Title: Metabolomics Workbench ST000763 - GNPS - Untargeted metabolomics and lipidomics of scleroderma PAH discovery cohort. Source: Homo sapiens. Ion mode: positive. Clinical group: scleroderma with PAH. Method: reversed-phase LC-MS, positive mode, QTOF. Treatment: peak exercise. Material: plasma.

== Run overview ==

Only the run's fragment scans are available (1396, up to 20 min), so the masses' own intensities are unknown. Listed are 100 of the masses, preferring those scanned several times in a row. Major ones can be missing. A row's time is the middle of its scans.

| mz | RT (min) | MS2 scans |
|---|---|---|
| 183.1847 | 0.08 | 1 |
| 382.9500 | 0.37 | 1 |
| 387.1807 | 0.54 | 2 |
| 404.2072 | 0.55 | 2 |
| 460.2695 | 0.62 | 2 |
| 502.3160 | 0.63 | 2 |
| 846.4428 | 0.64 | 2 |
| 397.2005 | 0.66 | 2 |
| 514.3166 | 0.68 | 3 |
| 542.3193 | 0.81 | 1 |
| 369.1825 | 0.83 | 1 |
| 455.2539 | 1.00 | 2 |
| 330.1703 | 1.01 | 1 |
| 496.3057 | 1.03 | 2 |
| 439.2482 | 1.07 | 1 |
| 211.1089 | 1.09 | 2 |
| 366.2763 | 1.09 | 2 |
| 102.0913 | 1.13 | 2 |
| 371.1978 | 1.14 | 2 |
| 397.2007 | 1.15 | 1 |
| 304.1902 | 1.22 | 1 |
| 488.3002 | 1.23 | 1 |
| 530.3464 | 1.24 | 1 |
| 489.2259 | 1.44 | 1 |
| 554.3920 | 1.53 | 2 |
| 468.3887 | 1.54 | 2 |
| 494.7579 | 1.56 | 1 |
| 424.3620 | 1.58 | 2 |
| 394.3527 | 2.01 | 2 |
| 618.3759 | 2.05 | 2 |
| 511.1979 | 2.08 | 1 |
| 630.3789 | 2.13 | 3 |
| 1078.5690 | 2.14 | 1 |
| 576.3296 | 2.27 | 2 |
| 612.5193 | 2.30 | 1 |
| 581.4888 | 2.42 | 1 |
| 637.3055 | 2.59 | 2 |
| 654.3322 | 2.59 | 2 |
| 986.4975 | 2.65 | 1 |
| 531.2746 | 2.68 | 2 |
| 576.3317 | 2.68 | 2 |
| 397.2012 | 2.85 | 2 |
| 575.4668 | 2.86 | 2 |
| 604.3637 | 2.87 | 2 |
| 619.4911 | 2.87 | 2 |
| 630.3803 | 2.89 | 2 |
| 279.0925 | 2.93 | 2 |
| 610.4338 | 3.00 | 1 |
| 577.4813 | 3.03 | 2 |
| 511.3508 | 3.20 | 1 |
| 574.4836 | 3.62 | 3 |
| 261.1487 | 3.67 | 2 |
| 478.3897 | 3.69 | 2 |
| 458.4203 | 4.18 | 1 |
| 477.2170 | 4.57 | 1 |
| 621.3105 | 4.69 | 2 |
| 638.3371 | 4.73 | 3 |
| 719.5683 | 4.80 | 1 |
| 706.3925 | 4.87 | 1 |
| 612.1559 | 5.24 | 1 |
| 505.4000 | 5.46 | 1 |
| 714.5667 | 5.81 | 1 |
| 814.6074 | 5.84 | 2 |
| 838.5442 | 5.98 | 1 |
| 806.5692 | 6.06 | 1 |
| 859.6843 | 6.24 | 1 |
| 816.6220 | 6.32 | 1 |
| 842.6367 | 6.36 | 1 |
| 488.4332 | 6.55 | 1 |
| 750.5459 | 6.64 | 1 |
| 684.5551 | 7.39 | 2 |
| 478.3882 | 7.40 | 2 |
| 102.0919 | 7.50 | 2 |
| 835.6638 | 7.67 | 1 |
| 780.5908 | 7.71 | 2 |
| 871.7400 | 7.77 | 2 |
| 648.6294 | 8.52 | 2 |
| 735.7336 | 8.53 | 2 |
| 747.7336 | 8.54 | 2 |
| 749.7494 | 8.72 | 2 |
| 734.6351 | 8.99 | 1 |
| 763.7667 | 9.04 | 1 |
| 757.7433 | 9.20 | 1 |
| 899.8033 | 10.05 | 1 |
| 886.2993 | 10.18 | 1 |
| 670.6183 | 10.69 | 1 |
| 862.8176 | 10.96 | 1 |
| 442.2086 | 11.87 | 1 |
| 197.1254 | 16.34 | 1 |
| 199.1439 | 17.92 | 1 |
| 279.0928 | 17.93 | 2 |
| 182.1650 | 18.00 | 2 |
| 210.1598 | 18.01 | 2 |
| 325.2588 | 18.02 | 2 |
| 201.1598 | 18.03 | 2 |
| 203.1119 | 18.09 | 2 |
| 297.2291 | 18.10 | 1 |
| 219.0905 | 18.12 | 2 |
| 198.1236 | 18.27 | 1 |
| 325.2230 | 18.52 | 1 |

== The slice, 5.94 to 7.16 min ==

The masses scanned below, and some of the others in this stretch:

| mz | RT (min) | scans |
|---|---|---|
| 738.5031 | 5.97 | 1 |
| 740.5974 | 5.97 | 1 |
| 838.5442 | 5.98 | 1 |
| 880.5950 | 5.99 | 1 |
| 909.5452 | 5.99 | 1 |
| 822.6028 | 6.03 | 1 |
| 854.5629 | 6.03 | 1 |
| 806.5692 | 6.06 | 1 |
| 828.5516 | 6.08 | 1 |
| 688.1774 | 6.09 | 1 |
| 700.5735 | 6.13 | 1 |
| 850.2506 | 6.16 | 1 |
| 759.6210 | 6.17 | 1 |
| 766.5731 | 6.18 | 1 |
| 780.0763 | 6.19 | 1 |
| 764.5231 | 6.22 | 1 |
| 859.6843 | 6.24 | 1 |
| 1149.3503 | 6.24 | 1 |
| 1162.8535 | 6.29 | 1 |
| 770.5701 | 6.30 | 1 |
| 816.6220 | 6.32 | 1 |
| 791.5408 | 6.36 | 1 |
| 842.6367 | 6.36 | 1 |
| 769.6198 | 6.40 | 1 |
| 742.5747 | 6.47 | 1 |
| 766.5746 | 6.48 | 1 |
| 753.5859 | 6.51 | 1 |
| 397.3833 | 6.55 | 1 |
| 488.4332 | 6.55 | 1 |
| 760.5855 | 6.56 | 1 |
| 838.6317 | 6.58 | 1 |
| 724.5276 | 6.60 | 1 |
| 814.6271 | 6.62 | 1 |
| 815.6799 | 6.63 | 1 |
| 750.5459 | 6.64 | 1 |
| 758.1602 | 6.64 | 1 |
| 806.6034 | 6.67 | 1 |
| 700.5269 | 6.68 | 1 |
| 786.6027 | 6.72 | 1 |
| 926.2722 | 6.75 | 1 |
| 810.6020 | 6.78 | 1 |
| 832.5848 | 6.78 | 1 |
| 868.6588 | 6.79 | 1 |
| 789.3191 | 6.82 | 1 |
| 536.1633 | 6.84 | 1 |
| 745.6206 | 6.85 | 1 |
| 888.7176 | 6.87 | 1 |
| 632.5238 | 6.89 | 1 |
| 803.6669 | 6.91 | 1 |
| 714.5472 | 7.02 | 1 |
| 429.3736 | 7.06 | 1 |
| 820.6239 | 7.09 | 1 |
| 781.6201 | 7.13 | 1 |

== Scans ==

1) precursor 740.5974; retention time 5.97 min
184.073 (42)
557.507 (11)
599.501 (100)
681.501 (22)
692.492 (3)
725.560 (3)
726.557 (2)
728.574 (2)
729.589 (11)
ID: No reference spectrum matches. Candidate ion formulas, none certain: C43H83NO6P+ 0.15.

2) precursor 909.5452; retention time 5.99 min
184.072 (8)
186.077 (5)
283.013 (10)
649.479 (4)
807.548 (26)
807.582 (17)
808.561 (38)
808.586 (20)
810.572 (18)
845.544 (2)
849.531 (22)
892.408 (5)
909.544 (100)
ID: Probably PI 38:4, C47H83O13P, as [M+Na]+. (p = 0.79).
Peak formulas, by exact mass:
- m/z 909.544 C47H83NaO13P+ precursor
- m/z 807.548 C44H81NaO9P+

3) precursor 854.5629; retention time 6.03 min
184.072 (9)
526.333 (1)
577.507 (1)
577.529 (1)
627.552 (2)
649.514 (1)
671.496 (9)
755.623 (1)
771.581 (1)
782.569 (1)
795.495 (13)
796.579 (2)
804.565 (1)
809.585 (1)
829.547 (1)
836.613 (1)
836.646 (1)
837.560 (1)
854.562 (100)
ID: Ion C48H82NNaO8P+, likely [M+Na]+ of C48H82NO8P; structure open. (p = 0.87). Likely class: Glycerophospholipids.
Peak formulas, by exact mass:
- m/z 854.562 C48H82NNaO8P+ precursor
- m/z 795.495 C45H73NaO8P+

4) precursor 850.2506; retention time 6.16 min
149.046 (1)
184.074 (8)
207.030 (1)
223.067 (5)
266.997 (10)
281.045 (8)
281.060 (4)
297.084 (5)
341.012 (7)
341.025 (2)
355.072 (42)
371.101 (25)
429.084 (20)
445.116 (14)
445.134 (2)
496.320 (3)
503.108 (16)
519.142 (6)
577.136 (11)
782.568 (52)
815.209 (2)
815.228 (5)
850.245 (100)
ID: Likely siloxane background ion. A better scan would help confirm this. (p = 0.93)

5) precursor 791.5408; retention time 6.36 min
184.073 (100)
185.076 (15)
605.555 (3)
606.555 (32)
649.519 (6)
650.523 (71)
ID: Best ion formula, uncertain: C45H77NO8P+. The selected precursor is its M+1 isotope peak. (p = 0.75)

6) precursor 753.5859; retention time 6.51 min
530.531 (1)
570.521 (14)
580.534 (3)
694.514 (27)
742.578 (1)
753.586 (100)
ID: Ion C41H83N2NaO6P+, likely [M+Na]+ of C41H83N2O6P; structure open. (p = 0.86). Likely class: Sphingolipids.
Peak formulas, by exact mass:
- m/z 753.586 C41H83N2NaO6P+ precursor
- m/z 694.514 C38H74NNaO6P+

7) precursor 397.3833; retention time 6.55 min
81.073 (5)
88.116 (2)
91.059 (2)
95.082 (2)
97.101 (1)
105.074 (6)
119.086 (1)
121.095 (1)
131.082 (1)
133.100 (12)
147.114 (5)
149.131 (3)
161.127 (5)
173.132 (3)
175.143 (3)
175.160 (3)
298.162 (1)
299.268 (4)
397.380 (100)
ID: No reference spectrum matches. No confident formula. Small ions: 173.132 C13H17+, 119.086 C9H11+.

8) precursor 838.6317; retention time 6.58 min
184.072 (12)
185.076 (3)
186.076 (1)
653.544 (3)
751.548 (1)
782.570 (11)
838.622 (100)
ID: PC 40:4, C48H88NO8P, [M+H]+; phosphatidylcholine by its class-specific fragments.
Peak formulas, by exact mass:
- m/z 782.570 C44H81NO8P+
- m/z 653.544 C36H78O7P+

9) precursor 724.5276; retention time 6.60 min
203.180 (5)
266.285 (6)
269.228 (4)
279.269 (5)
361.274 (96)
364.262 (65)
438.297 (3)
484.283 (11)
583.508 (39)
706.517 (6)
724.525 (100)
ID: A weak lead: PE O-36:5, C41H74NO7P, [M+H]+. (p = 0.59).
Peak formulas, by exact mass:
- m/z 724.525 C41H75NO7P+ precursor
- m/z 706.517 C41H73NO6P+
- m/z 583.508 C39H67O3+
- m/z 484.283 C25H43NO6P+
- m/z 361.274 C23H37O3+
- m/z 279.269 C19H35O+
- m/z 269.228 C20H29+
- m/z 266.285 C18H36N+
- m/z 203.180 C15H23+

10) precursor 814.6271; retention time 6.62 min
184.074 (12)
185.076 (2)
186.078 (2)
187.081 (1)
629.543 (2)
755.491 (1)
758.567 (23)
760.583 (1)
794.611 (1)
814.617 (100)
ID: PC 38:2, C46H88NO8P, [M+H]+; phosphatidylcholine by its class-specific fragments. Sum composition; the individual chains are not resolved.
Peak formulas, by exact mass:
- m/z 758.567 C42H81NO8P+
- m/z 184.074 C5H15NO4P+

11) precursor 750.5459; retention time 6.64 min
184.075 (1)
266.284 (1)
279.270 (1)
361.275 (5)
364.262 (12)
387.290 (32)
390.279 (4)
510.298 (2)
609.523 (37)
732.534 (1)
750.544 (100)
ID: The ion is C43H77NO7P+. (p = 1.00). Likely class: Glycerophospholipids.
Peak formulas, by exact mass:
- m/z 750.544 C43H77NO7P+ precursor
- m/z 510.298 C27H45NO6P+
- m/z 387.290 C25H39O3+
- m/z 361.275 C23H37O3+

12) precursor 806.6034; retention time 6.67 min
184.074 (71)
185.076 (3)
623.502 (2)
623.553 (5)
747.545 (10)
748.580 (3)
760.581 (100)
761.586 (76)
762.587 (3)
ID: The ion is best explained as C47H85NO7P+.
Peak formulas, by exact mass:
- m/z 761.586 C46H82O6P+
- m/z 760.581 C46H81O6P+•
- m/z 184.074 C5H15NO4P+

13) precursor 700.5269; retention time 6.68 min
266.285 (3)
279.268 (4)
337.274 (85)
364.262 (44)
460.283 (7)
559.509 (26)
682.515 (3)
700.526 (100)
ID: A weak lead: PE O-34:3, C39H74NO7P, [M+H]+. (p = 0.58).
Peak formulas, by exact mass:
- m/z 700.526 C39H75NO7P+ precursor
- m/z 559.509 C37H67O3+
- m/z 460.283 C23H43NO6P+
- m/z 337.274 C21H37O3+
- m/z 279.268 C19H35O+

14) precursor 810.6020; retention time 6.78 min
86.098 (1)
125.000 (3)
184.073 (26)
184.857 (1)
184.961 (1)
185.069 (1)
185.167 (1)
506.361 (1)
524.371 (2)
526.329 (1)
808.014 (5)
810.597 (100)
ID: phosphatidylcholine; PC 38:4; C46H84NO8P; [M+H]+. Sum composition; the individual chains are not resolved.
Peak formulas, by exact mass:
- m/z 810.597 C46H85NO8P+ precursor
- m/z 524.371 C26H55NO7P+
- m/z 184.073 C5H15NO4P+
- m/z 125.000 C2H6O4P+

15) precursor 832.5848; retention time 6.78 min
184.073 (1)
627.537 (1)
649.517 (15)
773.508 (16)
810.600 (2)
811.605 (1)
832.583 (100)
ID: Comes out with scan 14, and the two masses fit one molecule, C46H84NO8P, as [M+H]+ there and [M+Na]+ here. The ion is then C46H84NNaO8P+.
Peak formulas, by exact mass:
- m/z 832.583 C46H84NNaO8P+ precursor
- m/z 773.508 C43H75NaO8P+

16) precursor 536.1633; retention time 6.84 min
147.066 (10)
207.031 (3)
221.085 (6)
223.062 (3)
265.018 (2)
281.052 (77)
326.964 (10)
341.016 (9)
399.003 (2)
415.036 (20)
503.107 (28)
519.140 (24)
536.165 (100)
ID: Likely siloxane background ion. (p = 0.95)

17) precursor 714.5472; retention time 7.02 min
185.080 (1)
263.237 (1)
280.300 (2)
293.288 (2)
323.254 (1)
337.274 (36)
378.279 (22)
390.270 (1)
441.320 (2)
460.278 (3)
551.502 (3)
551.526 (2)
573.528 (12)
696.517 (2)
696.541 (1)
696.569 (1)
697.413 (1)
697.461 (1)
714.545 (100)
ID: Best ion formula, uncertain: C40H77NO7P+.
Peak formulas, by exact mass:
- m/z 714.545 C40H77NO7P+ precursor
- m/z 551.502 C35H67O4+
- m/z 337.274 C21H37O3+
- m/z 280.300 C19H38N+
- m/z 263.237 C18H31O+

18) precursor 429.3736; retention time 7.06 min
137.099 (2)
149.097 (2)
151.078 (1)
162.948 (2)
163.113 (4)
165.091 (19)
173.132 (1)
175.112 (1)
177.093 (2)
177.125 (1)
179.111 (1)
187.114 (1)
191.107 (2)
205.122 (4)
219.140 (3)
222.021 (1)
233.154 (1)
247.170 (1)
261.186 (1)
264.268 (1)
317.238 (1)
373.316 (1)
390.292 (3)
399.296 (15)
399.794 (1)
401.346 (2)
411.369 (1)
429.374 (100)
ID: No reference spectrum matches. No confident formula. Small ions: 173.132 C13H17+, 149.097 C10H13O+.

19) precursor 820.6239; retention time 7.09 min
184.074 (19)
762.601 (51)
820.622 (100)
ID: Best ion formula, uncertain: C48H87NO7P+. A better scan would help confirm this.

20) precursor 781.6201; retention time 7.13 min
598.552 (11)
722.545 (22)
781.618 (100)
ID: Ion C43H87N2NaO6P+, likely [M+Na]+ of C43H87N2O6P; structure open. (p = 0.95). Likely class: Sphingolipids.
Peak formulas, by exact mass:
- m/z 781.618 C43H87N2NaO6P+ precursor
- m/z 722.545 C40H78NNaO6P+

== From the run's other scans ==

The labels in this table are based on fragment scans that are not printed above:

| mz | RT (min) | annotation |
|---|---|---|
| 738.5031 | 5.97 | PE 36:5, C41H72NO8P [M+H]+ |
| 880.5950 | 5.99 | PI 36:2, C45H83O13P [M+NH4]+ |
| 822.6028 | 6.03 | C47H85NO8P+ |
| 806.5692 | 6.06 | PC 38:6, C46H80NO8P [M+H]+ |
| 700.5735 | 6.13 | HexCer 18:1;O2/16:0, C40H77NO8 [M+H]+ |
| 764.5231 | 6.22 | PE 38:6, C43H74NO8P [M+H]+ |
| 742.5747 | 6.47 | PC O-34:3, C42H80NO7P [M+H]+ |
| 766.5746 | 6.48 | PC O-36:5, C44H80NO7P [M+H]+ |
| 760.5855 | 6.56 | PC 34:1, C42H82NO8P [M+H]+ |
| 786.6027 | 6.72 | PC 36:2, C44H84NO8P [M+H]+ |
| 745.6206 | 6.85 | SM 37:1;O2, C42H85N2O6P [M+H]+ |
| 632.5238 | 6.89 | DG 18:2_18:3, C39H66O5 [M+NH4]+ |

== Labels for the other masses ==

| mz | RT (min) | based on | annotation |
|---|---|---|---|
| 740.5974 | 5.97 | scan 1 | no label |
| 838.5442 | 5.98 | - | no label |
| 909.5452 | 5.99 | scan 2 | likely PI 38:4, C47H83O13P [M+Na]+ |
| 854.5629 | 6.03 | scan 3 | probably C48H82NO8P [M+Na]+ |
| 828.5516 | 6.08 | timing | probably [M+Na]+ of the molecule that gives 806.5692 (PC 38:6) |
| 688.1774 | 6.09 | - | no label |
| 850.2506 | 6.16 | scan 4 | probably a siloxane background ion |
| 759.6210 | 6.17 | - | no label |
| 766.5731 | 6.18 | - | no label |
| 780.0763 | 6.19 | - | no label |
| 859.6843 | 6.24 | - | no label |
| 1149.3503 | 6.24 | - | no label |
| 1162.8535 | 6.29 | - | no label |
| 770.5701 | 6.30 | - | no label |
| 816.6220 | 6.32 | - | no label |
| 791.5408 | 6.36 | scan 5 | perhaps an isotope peak of C45H77NO8P+ |
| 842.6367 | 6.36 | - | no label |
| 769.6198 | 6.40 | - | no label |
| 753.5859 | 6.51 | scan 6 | probably C41H83N2O6P [M+Na]+ |
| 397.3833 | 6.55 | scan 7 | no label |
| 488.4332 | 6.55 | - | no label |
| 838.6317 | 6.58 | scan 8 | PC 40:4, C48H88NO8P [M+H]+ |
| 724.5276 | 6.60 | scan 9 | tentatively PE O-36:5, C41H74NO7P [M+H]+ |
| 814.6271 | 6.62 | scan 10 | PC 38:2, C46H88NO8P [M+H]+ |
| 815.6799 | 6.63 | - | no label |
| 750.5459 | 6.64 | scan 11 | C43H77NO7P+ |
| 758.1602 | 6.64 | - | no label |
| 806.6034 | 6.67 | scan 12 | C47H85NO7P+ |
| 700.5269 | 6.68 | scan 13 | tentatively PE O-34:3, C39H74NO7P [M+H]+ |
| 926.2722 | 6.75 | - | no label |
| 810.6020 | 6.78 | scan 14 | PC 38:4, C46H84NO8P [M+H]+ |
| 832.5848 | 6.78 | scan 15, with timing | probably [M+Na]+ of the molecule that gives 810.6020 (PC 38:4) |
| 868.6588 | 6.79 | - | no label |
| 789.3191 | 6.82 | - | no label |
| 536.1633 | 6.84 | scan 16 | probably a siloxane background ion |
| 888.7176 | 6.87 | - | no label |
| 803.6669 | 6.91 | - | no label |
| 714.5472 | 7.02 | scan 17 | tentatively C40H77NO7P+ |
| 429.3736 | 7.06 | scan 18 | no label |
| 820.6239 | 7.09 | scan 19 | tentatively C48H87NO7P+ |
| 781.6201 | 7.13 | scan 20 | probably C43H87N2O6P [M+Na]+ |

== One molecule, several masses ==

- At 6.06 min, 2 masses probably come from one molecule, PC 38:6 (C46H80NO8P): 806.5692 [M+H]+ and 828.5516 [M+Na]+.
- At 6.78 min, 2 masses probably come from one molecule, PC 38:4 (C46H84NO8P): 810.6020 [M+H]+ and 832.5848 [M+Na]+.